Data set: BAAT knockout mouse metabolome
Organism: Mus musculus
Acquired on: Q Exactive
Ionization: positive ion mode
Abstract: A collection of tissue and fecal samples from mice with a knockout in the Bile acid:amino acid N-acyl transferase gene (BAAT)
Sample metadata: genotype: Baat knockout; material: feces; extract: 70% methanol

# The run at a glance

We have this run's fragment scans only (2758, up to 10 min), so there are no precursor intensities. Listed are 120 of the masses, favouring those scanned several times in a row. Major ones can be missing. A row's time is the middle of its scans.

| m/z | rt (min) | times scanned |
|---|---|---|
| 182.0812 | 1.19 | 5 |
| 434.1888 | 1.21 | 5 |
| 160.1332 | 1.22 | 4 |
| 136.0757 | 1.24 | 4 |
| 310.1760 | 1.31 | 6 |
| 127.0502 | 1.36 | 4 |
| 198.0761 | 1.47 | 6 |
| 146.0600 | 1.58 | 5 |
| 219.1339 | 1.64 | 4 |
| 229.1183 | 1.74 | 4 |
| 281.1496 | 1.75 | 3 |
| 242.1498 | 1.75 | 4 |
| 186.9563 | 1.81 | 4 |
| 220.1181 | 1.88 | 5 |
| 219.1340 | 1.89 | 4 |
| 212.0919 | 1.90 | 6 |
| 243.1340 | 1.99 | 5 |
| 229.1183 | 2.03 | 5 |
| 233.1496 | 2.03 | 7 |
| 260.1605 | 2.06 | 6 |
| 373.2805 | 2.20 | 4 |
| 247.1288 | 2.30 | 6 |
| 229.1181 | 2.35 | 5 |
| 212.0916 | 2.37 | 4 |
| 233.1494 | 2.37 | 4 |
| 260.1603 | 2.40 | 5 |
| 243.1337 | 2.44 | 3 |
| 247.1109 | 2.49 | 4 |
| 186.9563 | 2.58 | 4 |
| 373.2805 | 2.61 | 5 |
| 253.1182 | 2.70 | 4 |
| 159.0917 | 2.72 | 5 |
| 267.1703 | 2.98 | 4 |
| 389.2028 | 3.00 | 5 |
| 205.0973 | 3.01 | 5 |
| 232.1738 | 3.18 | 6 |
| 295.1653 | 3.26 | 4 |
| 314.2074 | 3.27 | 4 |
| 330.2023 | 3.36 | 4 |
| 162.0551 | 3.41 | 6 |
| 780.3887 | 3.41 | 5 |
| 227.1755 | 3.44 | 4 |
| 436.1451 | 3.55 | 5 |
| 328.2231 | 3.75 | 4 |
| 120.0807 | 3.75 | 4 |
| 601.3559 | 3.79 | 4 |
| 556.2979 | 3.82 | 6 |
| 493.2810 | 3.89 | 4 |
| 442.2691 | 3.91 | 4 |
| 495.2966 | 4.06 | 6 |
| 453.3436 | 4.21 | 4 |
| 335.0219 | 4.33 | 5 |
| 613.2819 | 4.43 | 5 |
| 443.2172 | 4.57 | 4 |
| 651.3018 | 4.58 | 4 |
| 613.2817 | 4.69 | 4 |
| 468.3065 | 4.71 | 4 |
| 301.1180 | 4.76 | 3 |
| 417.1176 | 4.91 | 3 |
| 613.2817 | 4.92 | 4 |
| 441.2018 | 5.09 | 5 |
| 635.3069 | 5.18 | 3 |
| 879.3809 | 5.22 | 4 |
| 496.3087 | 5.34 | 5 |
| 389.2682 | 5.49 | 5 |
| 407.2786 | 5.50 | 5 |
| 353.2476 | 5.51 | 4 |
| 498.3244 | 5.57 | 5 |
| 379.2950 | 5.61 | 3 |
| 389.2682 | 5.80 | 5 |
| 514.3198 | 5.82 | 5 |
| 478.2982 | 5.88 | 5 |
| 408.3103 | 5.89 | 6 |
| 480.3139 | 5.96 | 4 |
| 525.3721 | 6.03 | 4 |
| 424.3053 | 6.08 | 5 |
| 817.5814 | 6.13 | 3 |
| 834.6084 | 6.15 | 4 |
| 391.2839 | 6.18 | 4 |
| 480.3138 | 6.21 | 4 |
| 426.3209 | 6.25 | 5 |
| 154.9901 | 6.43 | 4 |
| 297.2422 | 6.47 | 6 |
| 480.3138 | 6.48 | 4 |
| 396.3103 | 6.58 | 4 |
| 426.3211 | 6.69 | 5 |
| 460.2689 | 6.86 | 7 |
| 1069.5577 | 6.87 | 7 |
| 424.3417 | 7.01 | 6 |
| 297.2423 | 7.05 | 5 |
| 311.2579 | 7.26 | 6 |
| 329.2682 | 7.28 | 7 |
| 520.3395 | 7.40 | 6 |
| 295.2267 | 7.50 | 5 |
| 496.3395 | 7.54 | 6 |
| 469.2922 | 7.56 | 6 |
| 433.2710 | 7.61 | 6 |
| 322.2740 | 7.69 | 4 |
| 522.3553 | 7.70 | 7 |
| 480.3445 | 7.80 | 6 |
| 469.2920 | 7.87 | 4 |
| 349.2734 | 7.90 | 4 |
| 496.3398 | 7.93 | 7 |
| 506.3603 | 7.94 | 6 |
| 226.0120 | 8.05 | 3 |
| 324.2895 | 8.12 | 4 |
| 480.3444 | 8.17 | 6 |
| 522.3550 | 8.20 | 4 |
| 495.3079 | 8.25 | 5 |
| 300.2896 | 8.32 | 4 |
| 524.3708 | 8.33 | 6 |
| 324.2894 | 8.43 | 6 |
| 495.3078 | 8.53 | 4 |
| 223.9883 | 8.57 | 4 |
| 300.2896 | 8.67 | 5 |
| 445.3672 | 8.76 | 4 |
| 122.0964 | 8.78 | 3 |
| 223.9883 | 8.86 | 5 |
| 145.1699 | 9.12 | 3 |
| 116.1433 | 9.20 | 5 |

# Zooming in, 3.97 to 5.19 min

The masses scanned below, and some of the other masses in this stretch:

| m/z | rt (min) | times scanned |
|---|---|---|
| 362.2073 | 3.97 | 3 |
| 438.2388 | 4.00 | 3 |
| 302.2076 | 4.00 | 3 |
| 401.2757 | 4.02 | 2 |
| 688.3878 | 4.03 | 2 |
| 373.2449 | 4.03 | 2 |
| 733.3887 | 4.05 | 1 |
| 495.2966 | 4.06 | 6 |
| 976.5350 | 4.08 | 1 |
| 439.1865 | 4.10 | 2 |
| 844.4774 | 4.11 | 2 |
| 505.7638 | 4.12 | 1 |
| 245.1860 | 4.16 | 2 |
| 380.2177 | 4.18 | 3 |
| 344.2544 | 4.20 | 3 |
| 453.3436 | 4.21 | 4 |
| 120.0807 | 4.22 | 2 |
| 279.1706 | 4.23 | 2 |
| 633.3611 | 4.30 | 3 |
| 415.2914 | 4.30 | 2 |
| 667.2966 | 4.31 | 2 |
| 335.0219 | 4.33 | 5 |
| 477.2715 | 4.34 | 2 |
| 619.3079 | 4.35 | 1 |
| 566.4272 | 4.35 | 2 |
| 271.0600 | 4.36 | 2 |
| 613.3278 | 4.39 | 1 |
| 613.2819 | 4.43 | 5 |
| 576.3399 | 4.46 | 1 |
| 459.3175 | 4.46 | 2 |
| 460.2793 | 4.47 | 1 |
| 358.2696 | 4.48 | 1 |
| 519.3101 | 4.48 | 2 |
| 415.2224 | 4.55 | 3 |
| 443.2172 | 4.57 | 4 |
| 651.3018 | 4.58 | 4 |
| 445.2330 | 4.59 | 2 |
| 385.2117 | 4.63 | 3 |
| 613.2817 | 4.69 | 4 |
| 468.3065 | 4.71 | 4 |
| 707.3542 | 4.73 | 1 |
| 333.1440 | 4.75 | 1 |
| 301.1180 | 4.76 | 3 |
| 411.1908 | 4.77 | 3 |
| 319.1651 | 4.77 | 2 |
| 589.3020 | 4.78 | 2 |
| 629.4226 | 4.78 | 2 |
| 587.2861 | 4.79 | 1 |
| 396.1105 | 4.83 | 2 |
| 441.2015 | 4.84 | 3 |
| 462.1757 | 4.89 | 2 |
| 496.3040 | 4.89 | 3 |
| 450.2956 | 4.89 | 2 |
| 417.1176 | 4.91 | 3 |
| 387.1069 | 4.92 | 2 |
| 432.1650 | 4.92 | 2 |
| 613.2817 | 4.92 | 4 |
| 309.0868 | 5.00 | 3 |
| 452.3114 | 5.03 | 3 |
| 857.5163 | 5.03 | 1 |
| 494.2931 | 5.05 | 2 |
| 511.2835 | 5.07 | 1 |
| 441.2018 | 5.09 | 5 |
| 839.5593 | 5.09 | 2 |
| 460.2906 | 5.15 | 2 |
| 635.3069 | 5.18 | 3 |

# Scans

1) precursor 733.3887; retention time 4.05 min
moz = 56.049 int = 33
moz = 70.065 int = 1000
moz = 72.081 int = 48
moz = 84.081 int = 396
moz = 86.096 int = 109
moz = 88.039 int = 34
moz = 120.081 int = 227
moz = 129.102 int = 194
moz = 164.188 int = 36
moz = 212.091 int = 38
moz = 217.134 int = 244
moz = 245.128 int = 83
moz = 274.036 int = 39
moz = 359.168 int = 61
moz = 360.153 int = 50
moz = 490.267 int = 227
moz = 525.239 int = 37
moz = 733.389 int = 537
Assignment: By mass alone: 129.102 C6H13N2O+, 120.081 C8H10N+, 86.096 C5H12N+, 84.081 C5H10N+, 70.065 C4H8N+. Often a marker: 120.081 (phenylalanine immonium), 84.081 (lysine or pipecolate immonium), 70.065 (proline immonium); isomers are possible. Formula: undetermined. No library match.

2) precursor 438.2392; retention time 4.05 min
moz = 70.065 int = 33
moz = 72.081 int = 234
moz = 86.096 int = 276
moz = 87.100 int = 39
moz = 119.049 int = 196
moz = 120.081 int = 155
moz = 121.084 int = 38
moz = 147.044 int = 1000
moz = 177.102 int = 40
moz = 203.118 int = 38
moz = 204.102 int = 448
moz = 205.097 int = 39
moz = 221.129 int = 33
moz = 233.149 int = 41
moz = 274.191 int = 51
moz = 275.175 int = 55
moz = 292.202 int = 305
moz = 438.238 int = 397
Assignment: Tentatively Dicoumaroyl Spermidine, O=C(C=Cc1ccc(O)cc1)NCCCCNCCCNC(=O)C=Cc1ccc(O)cc1 (C25H31N3O4, [M+H]+). Estimated probability 0.52.
Peak assignments: 438.238 = C25H32N3O4+ (precursor); 292.202 = C16H26N3O2+; 275.175 = C16H23N2O2+; 274.191 = C16H24N3O+; 233.149 = C10H21N2O4+; 204.102 = C12H14NO2+; 177.102 = C10H13N2O+; 147.044 = C9H7O2+; 120.081 = C8H10N+; 119.049 = C8H7O+; 86.096 = C5H12N+; 72.081 = C4H10N+
Possible structures for C25H31N3O4 [M+H]+ (probability): Dicoumaroyl Spermidine, O=C(C=Cc1ccc(O)cc1)NCCCCNCCCNC(=O)C=Cc1ccc(O)cc1 0.52; O=C1CC(c2ccc(O)cc2)NCCCN(C(=O)C=Cc2ccc(O)cc2)CCCCN1 0.09; O=C1CC(c2ccc(O)cc2)NCCCCN(C(=O)C=Cc2ccc(O)cc2)CCCN1 (in silico) 0.03; not listed 0.36

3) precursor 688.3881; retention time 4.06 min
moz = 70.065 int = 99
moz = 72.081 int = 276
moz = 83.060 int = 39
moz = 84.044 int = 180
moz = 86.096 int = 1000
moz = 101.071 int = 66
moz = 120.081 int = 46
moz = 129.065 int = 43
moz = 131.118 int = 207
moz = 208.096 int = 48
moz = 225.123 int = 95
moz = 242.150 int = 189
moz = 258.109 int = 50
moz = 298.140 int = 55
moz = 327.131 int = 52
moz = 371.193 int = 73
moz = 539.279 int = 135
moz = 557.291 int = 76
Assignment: Likely formula C30H53N7O11 ([M+H]+, ion C30H54N7O11+). Estimated probability 0.74.
Peak assignments: 557.291 = C24H41N6O9+; 539.279 = C21H41N5O11+•; 371.193 = C16H27N4O6+; 327.131 = C13H19N4O6+; 258.109 = C10H16N3O5+; 242.150 = C11H20N3O3+; 225.123 = C11H17N2O3+; 208.096 = C11H14NO3+; 131.118 = C6H15N2O+; 129.065 = C5H9N2O2+; 120.081 = C8H10N+; 101.071 = C4H9N2O+; 86.096 = C5H12N+; 84.044 = C4H6NO+; 72.081 = C4H10N+; 70.065 = C4H8N+

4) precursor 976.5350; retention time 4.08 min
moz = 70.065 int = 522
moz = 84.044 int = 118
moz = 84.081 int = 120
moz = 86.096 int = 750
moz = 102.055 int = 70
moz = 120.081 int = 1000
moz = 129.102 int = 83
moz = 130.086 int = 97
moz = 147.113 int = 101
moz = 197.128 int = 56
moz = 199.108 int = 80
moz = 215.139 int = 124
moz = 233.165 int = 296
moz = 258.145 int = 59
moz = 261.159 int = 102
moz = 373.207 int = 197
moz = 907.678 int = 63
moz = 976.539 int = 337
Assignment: Likely formula C46H73N9O14 ([M+H]+, ion C46H74N9O14+). Estimated probability 0.77. Likely class: Polypeptides.
Peak assignments: 976.539 = C46H74N9O14+ (precursor); 258.145 = C11H20N3O4+; 233.165 = C14H21N2O+; 215.139 = C10H19N2O3+; 199.108 = C9H15N2O3+; 197.128 = C10H17N2O2+; 147.113 = C6H15N2O2+; 130.086 = C6H12NO2+; 129.102 = C6H13N2O+; 120.081 = C8H10N+; 102.055 = C4H8NO2+; 86.096 = C5H12N+; 84.081 = C5H10N+; 84.044 = C4H6NO+; 70.065 = C4H8N+

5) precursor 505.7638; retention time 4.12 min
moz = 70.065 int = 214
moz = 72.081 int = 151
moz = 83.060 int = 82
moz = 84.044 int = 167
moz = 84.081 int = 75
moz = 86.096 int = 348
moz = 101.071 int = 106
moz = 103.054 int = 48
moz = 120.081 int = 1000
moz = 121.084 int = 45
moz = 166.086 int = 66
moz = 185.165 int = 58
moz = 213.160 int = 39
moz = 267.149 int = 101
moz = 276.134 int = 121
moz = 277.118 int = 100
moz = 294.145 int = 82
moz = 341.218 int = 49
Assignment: By mass alone: 166.086 C9H12NO2+, 120.081 C8H10N+, 101.071 C4H9N2O+, 86.096 C5H12N+, 84.081 C5H10N+, 84.044 C4H6NO+, 83.060 C4H7N2+, 72.081 C4H10N+, 70.065 C4H8N+. Often a marker: 120.081 (phenylalanine immonium), 86.096 (leucine or isoleucine immonium), 84.044 (glutamate or glutamine fragment); isomers are possible. Formula: undetermined. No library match.

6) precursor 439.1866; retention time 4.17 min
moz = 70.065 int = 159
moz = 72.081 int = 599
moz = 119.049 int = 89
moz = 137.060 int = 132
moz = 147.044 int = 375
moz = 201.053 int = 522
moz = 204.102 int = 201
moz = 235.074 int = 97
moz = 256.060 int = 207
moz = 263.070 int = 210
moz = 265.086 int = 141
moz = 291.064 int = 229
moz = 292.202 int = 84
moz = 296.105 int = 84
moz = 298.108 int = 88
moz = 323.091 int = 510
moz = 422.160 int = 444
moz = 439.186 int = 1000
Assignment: Likely formula C24H26N2O6 ([M+H]+, ion C24H27N2O6+). This scan alone may not settle the call. Estimated probability 0.79.
Peak assignments: 439.186 = C24H27N2O6+ (precursor); 422.160 = C24H24NO6+ (NH3 lost); 323.091 = C19H15O5+; 298.108 = C17H16NO4+; 296.105 = C18H16O4+•; 265.086 = C17H13O3+; 263.070 = C17H11O3+; 256.060 = C14H10NO4+; 235.074 = C16H11O2+; 204.102 = C12H14NO2+; 147.044 = C9H7O2+; 137.060 = C8H9O2+; 119.049 = C8H7O+; 72.081 = C4H10N+; 70.065 = C4H8N+

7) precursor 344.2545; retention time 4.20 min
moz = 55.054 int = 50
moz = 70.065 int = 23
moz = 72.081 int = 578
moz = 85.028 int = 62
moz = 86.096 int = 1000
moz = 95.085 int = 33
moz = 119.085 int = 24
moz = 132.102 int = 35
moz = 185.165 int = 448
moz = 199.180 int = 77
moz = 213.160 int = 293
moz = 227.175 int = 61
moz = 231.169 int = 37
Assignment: Likely formula C17H33N3O4 ([M+H]+, ion C17H34N3O4+). Estimated probability 0.99.
Peak assignments: 227.175 = C12H23N2O2+; 213.160 = C11H21N2O2+; 199.180 = C11H23N2O+; 185.165 = C10H21N2O+; 86.096 = C5H12N+; 85.028 = C4H5O2+; 72.081 = C4H10N+; 55.054 = C4H7+
Possible structures for C17H33N3O4 [M+H]+ (probability): Val-Ile-Ile, CCC(C)C(NC(=O)C(NC(=O)C(N)C(C)C)C(C)CC)C(=O)O 0.06; Val-Ile-Leu, CCC(C)C(NC(=O)C(N)C(C)C)C(=O)NC(CC(C)C)C(=O)O 0.04; Val-Leu-Ile, CCC(C)C(NC(=O)C(CC(C)C)NC(=O)C(N)C(C)C)C(=O)O 0.03; not listed 0.87

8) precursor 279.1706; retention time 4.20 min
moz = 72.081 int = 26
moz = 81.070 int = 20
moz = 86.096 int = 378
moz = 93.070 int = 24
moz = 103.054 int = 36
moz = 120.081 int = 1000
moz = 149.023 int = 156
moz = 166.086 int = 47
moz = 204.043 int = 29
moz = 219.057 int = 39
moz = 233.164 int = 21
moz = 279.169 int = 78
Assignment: Likely formula C15H22N2O3 ([M+H]+, ion C15H23N2O3+). Estimated probability 0.95. Likely class: Carboxylic acids and derivatives.
Peak assignments: 279.169 = C15H23N2O3+ (precursor); 166.086 = C9H12NO2+; 149.023 = C8H5O3+; 120.081 = C8H10N+; 86.096 = C5H12N+
Possible structures for C15H22N2O3 [M+H]+ (probability): H-Leu-Phe-OH, CC(C)CC(N)C(=O)NC(Cc1ccccc1)C(=O)O 0.12; H-Phe-Leu-OH, CC(C)CC(NC(=O)C(N)Cc1ccccc1)C(=O)O 0.06; H-Ile-Phe, CCC(C)C(N)C(=O)NC(Cc1ccccc1)C(=O)O 0.05; Phenylalanylisoleucine, CCC(C)C(NC(=O)C(N)Cc1ccccc1)C(=O)O 0.03; not listed 0.74

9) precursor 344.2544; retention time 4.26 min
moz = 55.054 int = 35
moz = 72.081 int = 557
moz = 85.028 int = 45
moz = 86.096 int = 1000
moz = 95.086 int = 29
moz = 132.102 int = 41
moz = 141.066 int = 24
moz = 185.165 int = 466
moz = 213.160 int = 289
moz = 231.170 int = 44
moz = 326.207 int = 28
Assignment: Likely formula C17H33N3O4 ([M+H]+, ion C17H34N3O4+). Estimated probability 0.98.
Peak assignments: 231.170 = C11H23N2O3+; 213.160 = C11H21N2O2+; 185.165 = C10H21N2O+; 132.102 = C6H14NO2+; 86.096 = C5H12N+; 85.028 = C4H5O2+; 72.081 = C4H10N+
Possible structures for C17H33N3O4 [M+H]+ (probability): Val-Ile-Ile, CCC(C)C(NC(=O)C(NC(=O)C(N)C(C)C)C(C)CC)C(=O)O 0.06; Val-Ile-Leu, CCC(C)C(NC(=O)C(N)C(C)C)C(=O)NC(CC(C)C)C(=O)O 0.04; Val-Leu-Ile, CCC(C)C(NC(=O)C(CC(C)C)NC(=O)C(N)C(C)C)C(=O)O 0.03; not listed 0.87

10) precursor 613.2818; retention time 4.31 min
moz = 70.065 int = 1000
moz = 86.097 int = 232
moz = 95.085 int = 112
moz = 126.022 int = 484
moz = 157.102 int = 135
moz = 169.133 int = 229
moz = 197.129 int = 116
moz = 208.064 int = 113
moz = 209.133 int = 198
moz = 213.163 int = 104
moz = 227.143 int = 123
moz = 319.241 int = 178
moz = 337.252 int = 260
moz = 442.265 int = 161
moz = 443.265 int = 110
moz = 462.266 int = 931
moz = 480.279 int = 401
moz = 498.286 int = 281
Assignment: Tentatively 3-Sulfocholyltaurine, CC(CCC(=O)NCCS(=O)(=O)O)C1CCC2C3C(O)CC4CC(OS(=O)(=O)O)CCC4(C)C3CC(O)C12C or a related isomer (C26H45NO10S2, [M+NH4]+). Estimated probability 0.52.
Peak assignments: 480.279 = C22H42NO10+; 443.265 = C24H43O3S2+; 227.143 = C16H19O+; 213.163 = C16H21+; 209.133 = C16H17+; 208.064 = C7H14NO4S+; 197.129 = C10H17N2O2+; 169.133 = C9H17N2O+; 157.102 = C12H13+; 126.022 = C2H8NO3S+; 95.085 = C7H11+; 86.097 = C5H12N+; 70.065 = C4H8N+
Possible structures for C26H45NO10S2 [M+NH4]+ (probability): 3-Sulfocholyltaurine, CC(CCC(=O)NCCS(=O)(=O)O)C1CCC2C3C(O)CC4CC(OS(=O)(=O)O)CCC4(C)C3CC(O)C12C 0.16; CC(CCC(=O)NCCS(=O)(=O)O)C1CCC2C3C(OS(=O)(=O)O)CC4CC(O)CCC4(C)C3CC(O)C12C 0.08; CC(CCC(=O)NCCS(=O)(=O)O)C1CCC2C3C(OS(=O)(=O)O)C(O)C4CC(O)CCC4(C)C3CCC12C 0.05; not listed 0.71

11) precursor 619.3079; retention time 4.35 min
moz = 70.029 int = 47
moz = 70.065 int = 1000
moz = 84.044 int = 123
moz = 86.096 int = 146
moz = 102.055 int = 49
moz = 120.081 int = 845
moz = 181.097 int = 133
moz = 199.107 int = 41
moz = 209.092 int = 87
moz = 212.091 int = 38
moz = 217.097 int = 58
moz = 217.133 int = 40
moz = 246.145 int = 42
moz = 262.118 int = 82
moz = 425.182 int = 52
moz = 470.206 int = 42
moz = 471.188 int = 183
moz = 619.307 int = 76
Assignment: Likely formula C29H42N6O9 ([M+H]+, ion C29H43N6O9+). Estimated probability 0.88.
Peak assignments: 619.307 = C29H43N6O9+ (precursor); 471.188 = C23H27N4O7+; 262.118 = C13H16N3O3+; 246.145 = C10H20N3O4+; 217.133 = C13H17N2O+; 217.097 = C12H13N2O2+; 209.092 = C10H13N2O3+; 199.107 = C9H15N2O3+; 181.097 = C9H13N2O2+; 120.081 = C8H10N+; 102.055 = C4H8NO2+; 86.096 = C5H12N+; 84.044 = C4H6NO+; 70.065 = C4H8N+; 70.029 = C3H4NO+

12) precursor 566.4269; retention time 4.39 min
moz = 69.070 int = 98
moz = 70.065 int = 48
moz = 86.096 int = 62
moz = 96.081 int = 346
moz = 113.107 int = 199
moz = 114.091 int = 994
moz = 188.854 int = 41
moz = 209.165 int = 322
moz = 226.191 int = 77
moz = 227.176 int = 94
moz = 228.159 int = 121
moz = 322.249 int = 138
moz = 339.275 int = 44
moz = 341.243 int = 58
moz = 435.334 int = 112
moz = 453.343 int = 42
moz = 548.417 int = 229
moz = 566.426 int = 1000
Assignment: Tentatively O=C1CCCCCNC(=O)CCCCCNC(=O)CCCCCNC(=O)CCCCCNC(=O)CCCCCN1 (C30H55N5O5, [M+H]+). Estimated probability 0.56.
Peak assignments: 566.426 = C30H56N5O5+ (precursor); 548.417 = C30H54N5O4+ (H2O lost); 453.343 = C24H45N4O4+; 435.334 = C24H43N4O3+; 341.243 = C18H33N2O4+; 339.275 = C18H35N4O2+; 322.249 = C18H32N3O2+; 228.159 = C12H22NO3+; 227.176 = C12H23N2O2+; 226.191 = C12H24N3O+; 209.165 = C12H21N2O+; 114.091 = C6H12NO+; 113.107 = C6H13N2+; 96.081 = C6H10N+; 86.096 = C5H12N+; 70.065 = C4H8N+; 69.070 = C5H9+
Possible structures for C30H55N5O5 [M+H]+ (probability): O=C1CCCCCNC(=O)CCCCCNC(=O)CCCCCNC(=O)CCCCCNC(=O)CCCCCN1 0.56; not listed 0.44

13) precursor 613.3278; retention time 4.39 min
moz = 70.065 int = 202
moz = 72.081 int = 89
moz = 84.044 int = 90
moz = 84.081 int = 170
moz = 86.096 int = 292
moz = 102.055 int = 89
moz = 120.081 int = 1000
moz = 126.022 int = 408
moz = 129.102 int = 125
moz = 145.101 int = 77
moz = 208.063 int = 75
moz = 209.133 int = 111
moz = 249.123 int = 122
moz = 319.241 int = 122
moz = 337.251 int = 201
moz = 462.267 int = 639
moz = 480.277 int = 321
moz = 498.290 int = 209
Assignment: By mass alone: 145.101 C11H13+, 120.081 C8H10N+, 102.055 C4H8NO2+, 86.096 C5H12N+, 84.081 C5H10N+, 84.044 C4H6NO+, 72.081 C4H10N+, 70.065 C4H8N+. Often a marker: 120.081 (phenylalanine immonium), 86.096 (leucine or isoleucine immonium), 84.081 (lysine or pipecolate immonium); isomers are possible. Formula: undetermined. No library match.

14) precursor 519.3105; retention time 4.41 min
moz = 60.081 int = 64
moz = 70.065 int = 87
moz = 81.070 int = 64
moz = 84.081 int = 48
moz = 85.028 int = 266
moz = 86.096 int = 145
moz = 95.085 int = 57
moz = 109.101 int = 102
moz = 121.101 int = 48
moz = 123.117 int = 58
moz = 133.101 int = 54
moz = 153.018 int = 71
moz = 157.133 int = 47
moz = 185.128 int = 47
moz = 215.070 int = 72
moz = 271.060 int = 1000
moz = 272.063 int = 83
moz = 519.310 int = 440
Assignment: By mass alone: 133.101 C10H13+, 123.117 C9H15+, 109.101 C8H13+, 95.085 C7H11+, 86.096 C5H12N+, 85.028 C4H5O2+, 81.070 C6H9+, 70.065 C4H8N+, 60.081 C3H10N+. Often a marker: 85.028 (the acylcarnitine marker); isomers are possible. Formula: undetermined. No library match.

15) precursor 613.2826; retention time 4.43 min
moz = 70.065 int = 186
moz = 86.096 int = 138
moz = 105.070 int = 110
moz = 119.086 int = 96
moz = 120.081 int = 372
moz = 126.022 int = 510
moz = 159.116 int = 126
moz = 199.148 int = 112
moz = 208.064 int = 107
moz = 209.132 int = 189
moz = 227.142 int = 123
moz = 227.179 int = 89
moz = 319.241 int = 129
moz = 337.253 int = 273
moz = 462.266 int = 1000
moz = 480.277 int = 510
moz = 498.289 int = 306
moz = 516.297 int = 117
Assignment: The ion is C26H49N2O10S2+. Estimated probability 0.97.
Peak assignments: 516.297 = C26H46NO7S+ (H3NO3S lost); 227.179 = C17H23+; 227.142 = C16H19O+; 208.064 = C7H14NO4S+; 199.148 = C15H19+; 159.116 = C12H15+; 126.022 = C2H8NO3S+; 120.081 = C8H10N+; 119.086 = C9H11+; 105.070 = C8H9+; 86.096 = C5H12N+; 70.065 = C4H8N+

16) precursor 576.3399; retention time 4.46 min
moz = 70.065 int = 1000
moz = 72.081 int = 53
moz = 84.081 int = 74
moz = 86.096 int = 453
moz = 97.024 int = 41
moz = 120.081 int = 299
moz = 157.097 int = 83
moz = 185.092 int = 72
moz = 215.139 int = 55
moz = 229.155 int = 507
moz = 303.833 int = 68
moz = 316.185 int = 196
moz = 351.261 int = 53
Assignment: Tentatively CCC(C)C(NC(=O)C(CO)NC(=O)C1CCCN1C(=O)C(CC(C)C)NC(=O)C(N)Cc1ccccc1)C(=O)O or a related isomer (C29H45N5O7, [M+H]+). Estimated probability 0.52.
Peak assignments: 351.261 = C15H35N4O5+; 229.155 = C11H21N2O3+; 215.139 = C10H19N2O3+; 185.092 = C8H13N2O3+; 157.097 = C7H13N2O2+; 120.081 = C8H10N+; 86.096 = C5H12N+; 84.081 = C5H10N+; 72.081 = C4H10N+; 70.065 = C4H8N+

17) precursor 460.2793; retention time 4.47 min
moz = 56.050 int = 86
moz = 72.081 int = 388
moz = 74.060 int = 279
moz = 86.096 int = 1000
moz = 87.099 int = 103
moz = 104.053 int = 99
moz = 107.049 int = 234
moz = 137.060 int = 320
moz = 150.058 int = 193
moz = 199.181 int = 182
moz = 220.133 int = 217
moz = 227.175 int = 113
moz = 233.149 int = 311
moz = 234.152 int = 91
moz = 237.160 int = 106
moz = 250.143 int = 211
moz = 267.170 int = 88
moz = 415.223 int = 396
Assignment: By mass alone: 137.060 C8H9O2+, 107.049 C7H7O+, 86.096 C5H12N+, 74.060 C3H8NO+, 72.081 C4H10N+, 56.050 C3H6N+. Often a marker: 86.096 (leucine or isoleucine immonium); isomers are possible. Formula: undetermined. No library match.

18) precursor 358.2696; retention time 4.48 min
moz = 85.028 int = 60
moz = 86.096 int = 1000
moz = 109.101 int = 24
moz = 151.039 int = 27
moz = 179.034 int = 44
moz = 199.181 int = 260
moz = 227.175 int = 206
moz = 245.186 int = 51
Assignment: Likely formula C18H35N3O4 ([M+H]+, ion C18H36N3O4+). Estimated probability 0.98.
Peak assignments: 245.186 = C12H25N2O3+; 227.175 = C12H23N2O2+; 199.181 = C11H23N2O+; 179.034 = C9H7O4+; 86.096 = C5H12N+; 85.028 = C4H5O2+
Possible structures for C18H35N3O4 [M+H]+ (probability): Leu-leu-leu, CC(C)CC(N)C(=O)NC(CC(C)C)C(=O)NC(CC(C)C)C(=O)O 0.15; Ile-Ile-Ile, CCC(C)C(N)C(=O)NC(C(=O)NC(C(=O)O)C(C)CC)C(C)CC 0.04; not listed 0.81

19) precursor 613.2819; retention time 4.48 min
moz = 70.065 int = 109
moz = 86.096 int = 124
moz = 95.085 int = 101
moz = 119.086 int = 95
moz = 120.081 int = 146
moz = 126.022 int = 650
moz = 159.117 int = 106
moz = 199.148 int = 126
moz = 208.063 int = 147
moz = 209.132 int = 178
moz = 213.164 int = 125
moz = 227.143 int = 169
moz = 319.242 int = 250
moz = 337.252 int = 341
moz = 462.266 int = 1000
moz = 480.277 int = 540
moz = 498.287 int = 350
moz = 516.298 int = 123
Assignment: The ion is C26H49N2O10S2+. Estimated probability 0.97. Likely class: Steroids and steroid derivatives.
Peak assignments: 516.298 = C26H46NO7S+ (H3NO3S lost); 227.143 = C16H19O+; 213.164 = C16H21+; 208.063 = C7H14NO4S+; 199.148 = C15H19+; 159.117 = C12H15+; 126.022 = C2H8NO3S+; 120.081 = C8H10N+; 119.086 = C9H11+; 95.085 = C7H11+; 86.096 = C5H12N+; 70.065 = C4H8N+

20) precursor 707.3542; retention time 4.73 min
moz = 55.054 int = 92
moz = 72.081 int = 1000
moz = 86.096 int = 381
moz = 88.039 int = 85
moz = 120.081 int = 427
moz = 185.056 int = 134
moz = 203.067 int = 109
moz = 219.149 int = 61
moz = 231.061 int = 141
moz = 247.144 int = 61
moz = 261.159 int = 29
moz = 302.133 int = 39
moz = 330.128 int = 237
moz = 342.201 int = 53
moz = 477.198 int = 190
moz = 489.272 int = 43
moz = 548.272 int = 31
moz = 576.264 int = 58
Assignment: By mass alone: 120.081 C8H10N+, 88.039 C3H6NO2+, 86.096 C5H12N+, 72.081 C4H10N+, 55.054 C4H7+. Often a marker: 120.081 (phenylalanine immonium), 86.096 (leucine or isoleucine immonium); isomers are possible. Formula: undetermined. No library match.

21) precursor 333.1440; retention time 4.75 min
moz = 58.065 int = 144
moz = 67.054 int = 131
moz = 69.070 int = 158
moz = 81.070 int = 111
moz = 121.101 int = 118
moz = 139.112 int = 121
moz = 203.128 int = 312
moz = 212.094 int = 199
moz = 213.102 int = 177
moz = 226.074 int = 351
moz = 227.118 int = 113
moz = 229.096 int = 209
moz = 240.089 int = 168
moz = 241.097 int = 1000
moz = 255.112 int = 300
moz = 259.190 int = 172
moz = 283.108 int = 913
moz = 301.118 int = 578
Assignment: Likely formula C17H20N2O5 ([M+H]+, ion C17H21N2O5+). Estimated probability 0.89.
Peak assignments: 301.118 = C16H17N2O4+ (CH4O lost); 283.108 = C16H15N2O3+; 255.112 = C15H15N2O2+ (C2H6O3 lost); 241.097 = C14H13N2O2+ (C3H8O3 lost); 240.089 = C14H12N2O2+•; 229.096 = C13H13N2O2+; 227.118 = C14H15N2O+; 226.074 = C13H10N2O2+•; 213.102 = C13H13N2O+; 212.094 = C13H12N2O+•; 139.112 = C9H15O+; 121.101 = C9H13+; 81.070 = C6H9+; 69.070 = C5H9+; 67.054 = C5H7+; 58.065 = C3H8N+

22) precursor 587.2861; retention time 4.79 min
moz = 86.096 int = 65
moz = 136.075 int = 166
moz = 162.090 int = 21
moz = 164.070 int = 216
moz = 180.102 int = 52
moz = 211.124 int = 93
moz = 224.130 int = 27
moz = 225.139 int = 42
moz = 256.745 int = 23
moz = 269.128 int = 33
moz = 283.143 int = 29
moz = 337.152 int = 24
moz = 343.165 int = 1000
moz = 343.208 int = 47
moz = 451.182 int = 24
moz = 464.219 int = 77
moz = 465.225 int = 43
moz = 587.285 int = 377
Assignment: Tentatively Phycourobilin, C=CC1=C(C)C(CC2=NC(=Cc3[nH]c(CC4NC(=O)C(C)=C4C=C)c(C)c3CCC(=O)O)C(CCC(=O)O)=C2C)NC1=O (C33H38N4O6, [M+H]+). Estimated probability 0.60. Likely class: Tetrapyrroles and derivatives.
Peak assignments: 587.285 = C33H39N4O6+ (precursor); 464.219 = C26H30N3O5+; 343.165 = C19H23N2O4+; 225.139 = C15H17N2+; 211.124 = C14H15N2+; 180.102 = C10H14NO2+; 164.070 = C9H10NO2+; 136.075 = C8H10NO+; 86.096 = C5H12N+
Possible structures for C33H38N4O6 [M+H]+ (probability): Phycourobilin, C=CC1=C(C)C(CC2=NC(=Cc3[nH]c(CC4NC(=O)C(C)=C4C=C)c(C)c3CCC(=O)O)C(CCC(=O)O)=C2C)NC1=O 0.60; not listed 0.40

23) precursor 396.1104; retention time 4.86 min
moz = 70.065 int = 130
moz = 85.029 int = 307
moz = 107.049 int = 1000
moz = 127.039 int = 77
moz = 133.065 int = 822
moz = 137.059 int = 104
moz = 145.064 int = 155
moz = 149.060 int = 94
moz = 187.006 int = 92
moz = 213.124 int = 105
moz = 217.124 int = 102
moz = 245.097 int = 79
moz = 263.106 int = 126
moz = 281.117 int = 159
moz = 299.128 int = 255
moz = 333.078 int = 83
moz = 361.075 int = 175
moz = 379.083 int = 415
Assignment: Likely formula C18H18O7S ([M+NH4]+, ion C18H22NO7S+). Estimated probability 0.95.
Peak assignments: 379.083 = C18H19O7S+ (NH3 lost); 361.075 = C18H17O6S+ (H2O + NH3 lost); 333.078 = C17H17O5S+ (CH5NO2 lost); 299.128 = C18H19O4+ (H3NO3S lost); 187.006 = C7H7O4S+; 149.060 = C9H9O2+; 145.064 = C10H9O+; 137.059 = C8H9O2+; 133.065 = C9H9O+; 127.039 = C6H7O3+; 107.049 = C7H7O+; 85.029 = C4H5O2+
Possible structures for C18H18O7S [M+NH4]+ (probability): Enterolactone 3'-sulfate, O=C1OCC(Cc2cccc(O)c2)C1Cc1cccc(OS(=O)(=O)O)c1 0.18; Enterolactone 3''-sulfate, O=C1OCC(Cc2cccc(OS(=O)(=O)O)c2)C1Cc1cccc(O)c1 0.08; not listed 0.74

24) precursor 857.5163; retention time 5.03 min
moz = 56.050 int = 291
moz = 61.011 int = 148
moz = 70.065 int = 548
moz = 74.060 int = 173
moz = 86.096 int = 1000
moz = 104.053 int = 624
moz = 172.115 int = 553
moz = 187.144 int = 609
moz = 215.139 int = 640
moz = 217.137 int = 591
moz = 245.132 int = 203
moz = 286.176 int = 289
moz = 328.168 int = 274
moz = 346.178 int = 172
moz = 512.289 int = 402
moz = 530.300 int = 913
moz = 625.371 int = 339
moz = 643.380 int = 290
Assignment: Best ion formula, uncertain: C40H73N8O10S+. Estimated probability 0.58.
Peak assignments: 643.380 = C25H55N8O9S+; 286.176 = C13H24N3O4+; 217.137 = C10H21N2OS+; 215.139 = C10H19N2O3+; 187.144 = C9H19N2O2+; 172.115 = C9H18NS+; 104.053 = C4H10NS+; 86.096 = C5H12N+; 74.060 = C3H8NO+; 70.065 = C4H8N+; 61.011 = C2H5S+; 56.050 = C3H6N+

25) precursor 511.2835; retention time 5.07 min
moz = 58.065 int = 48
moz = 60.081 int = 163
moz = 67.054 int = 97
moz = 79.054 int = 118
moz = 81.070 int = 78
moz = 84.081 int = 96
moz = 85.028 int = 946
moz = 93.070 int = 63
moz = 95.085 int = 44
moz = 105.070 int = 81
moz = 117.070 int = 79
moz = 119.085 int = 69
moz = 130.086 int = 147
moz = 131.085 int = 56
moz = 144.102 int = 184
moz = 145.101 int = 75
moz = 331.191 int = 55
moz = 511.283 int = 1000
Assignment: Best ion formula, uncertain: C26H43N2O6S+. Another ion of the same compound would help confirm this. Estimated probability 0.79.
Peak assignments: 511.283 = C26H43N2O6S+ (precursor); 331.191 = C20H27O4+; 145.101 = C11H13+; 144.102 = C7H14NO2+; 131.085 = C10H11+; 130.086 = C6H12NO2+; 119.085 = C9H11+; 117.070 = C9H9+; 105.070 = C8H9+; 95.085 = C7H11+; 93.070 = C7H9+; 85.028 = C4H5O2+; 84.081 = C5H10N+; 81.070 = C6H9+; 79.054 = C6H7+; 67.054 = C5H7+; 60.081 = C3H10N+; 58.065 = C3H8N+

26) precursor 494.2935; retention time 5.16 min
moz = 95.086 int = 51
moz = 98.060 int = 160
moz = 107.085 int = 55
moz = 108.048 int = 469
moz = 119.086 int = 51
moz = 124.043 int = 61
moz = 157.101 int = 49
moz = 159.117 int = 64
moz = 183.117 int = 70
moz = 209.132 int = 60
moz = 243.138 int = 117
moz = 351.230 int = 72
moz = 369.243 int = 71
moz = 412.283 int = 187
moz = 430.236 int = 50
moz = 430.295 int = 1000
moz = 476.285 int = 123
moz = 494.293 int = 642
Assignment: Likely formula C27H43NO5S ([M+H]+, ion C27H44NO5S+). Estimated probability 0.85.
Peak assignments: 494.293 = C27H44NO5S+ (precursor); 430.295 = C26H40NO4+ (CH4OS lost); 369.243 = C24H33O3+; 243.138 = C16H19O2+; 209.132 = C16H17+; 183.117 = C14H15+; 159.117 = C12H15+; 157.101 = C12H13+; 124.043 = C3H10NO2S+; 119.086 = C9H11+; 108.048 = C3H10NOS+; 107.085 = C8H11+; 98.060 = C5H8NO+; 95.086 = C7H11+
Possible structures for C27H43NO5S [M+H]+ (probability): CC(CCC(=O)NCCS(C)=O)C1CCC2C3C(=O)CC4CC(O)CCC4(C)C3CC(=O)C12C (in silico) 0.19; not listed 0.81

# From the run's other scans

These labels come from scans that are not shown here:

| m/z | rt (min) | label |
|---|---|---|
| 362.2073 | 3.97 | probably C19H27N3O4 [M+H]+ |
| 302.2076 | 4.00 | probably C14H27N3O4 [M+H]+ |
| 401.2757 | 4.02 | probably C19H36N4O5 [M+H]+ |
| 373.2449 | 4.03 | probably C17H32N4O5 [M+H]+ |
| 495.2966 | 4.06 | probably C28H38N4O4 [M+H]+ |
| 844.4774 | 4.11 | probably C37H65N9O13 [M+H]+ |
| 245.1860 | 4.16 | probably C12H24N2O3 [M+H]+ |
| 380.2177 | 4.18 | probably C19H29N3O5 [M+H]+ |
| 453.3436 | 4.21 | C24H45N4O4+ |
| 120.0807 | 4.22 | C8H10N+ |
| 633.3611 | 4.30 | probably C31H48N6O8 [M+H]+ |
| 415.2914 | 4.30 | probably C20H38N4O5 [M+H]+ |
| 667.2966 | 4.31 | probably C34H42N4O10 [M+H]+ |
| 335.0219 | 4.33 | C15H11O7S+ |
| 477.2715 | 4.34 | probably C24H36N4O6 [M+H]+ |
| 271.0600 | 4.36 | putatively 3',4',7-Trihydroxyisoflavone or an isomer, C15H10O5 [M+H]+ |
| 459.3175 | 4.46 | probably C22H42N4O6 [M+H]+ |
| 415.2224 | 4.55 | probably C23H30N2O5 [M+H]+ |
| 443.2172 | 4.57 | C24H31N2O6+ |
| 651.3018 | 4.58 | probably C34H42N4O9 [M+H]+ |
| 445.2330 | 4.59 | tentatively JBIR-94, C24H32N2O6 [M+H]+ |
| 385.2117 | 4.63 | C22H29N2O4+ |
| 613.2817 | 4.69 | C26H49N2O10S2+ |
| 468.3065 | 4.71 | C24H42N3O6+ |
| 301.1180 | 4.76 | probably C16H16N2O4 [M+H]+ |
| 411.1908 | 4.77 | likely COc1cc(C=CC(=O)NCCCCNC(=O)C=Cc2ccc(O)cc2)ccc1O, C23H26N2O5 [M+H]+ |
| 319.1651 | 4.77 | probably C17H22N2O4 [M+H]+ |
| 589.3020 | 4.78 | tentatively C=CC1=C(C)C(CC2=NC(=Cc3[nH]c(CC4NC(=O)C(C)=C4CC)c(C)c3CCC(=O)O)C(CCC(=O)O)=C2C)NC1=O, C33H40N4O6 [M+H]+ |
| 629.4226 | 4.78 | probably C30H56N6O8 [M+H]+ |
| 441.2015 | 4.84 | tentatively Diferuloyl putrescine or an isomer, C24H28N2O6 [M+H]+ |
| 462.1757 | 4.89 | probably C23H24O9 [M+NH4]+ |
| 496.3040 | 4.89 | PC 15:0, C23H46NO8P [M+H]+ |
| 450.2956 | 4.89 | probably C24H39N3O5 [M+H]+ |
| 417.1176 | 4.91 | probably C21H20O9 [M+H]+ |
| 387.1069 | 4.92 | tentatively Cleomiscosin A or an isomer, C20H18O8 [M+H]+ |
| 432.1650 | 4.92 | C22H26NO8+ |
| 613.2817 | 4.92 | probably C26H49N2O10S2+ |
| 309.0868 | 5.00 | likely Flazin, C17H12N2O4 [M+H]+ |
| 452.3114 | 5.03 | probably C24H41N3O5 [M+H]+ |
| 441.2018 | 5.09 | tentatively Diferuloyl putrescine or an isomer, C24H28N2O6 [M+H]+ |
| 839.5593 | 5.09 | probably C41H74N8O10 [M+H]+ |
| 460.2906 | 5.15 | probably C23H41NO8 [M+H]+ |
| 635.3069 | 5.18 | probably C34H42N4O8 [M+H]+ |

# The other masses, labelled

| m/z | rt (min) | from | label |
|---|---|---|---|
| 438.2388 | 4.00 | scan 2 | tentatively Dicoumaroyl Spermidine, C25H31N3O4 [M+H]+ |
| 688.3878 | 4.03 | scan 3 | probably C30H53N7O11 [M+H]+ |
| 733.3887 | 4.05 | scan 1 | unknown |
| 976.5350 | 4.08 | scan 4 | probably C46H73N9O14 [M+H]+ |
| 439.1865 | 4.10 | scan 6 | probably C24H26N2O6 [M+H]+ |
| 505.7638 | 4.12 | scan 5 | unknown |
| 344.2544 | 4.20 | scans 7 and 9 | probably C17H33N3O4 [M+H]+ |
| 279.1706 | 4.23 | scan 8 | probably C15H22N2O3 [M+H]+ |
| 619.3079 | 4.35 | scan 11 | probably C29H42N6O9 [M+H]+ |
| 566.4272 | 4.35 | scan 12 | tentatively O=C1CCCCCNC(=O)CCCCCNC(=O)CCCCCNC(=O)CCCCCNC(=O)CCCCCN1, C30H55N5O5 [M+H]+, usually a lab contaminant |
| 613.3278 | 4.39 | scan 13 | unknown |
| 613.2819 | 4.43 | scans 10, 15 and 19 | tentatively 3-Sulfocholyltaurine or an isomer, C26H45NO10S2 [M+NH4]+ |
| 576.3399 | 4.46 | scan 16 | tentatively CCC(C)C(NC(=O)C(CO)NC(=O)C1CCCN1C(=O)C(CC(C)C)NC(=O)C(N)Cc1ccccc1)C(=O)O or an isomer, C29H45N5O7 [M+H]+ |
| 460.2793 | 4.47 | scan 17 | unknown |
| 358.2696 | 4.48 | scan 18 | probably C18H35N3O4 [M+H]+ |
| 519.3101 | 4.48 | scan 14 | unknown |
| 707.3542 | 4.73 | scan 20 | unknown |
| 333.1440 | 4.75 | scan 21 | probably C17H20N2O5 [M+H]+ |
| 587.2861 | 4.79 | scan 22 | tentatively Phycourobilin, C33H38N4O6 [M+H]+ |
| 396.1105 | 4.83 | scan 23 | probably C18H18O7S [M+NH4]+ |
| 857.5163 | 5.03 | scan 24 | tentatively C40H73N8O10S+ |
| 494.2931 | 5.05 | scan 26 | probably C27H43NO5S [M+H]+ |
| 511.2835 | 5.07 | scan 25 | tentatively C26H43N2O6S+ |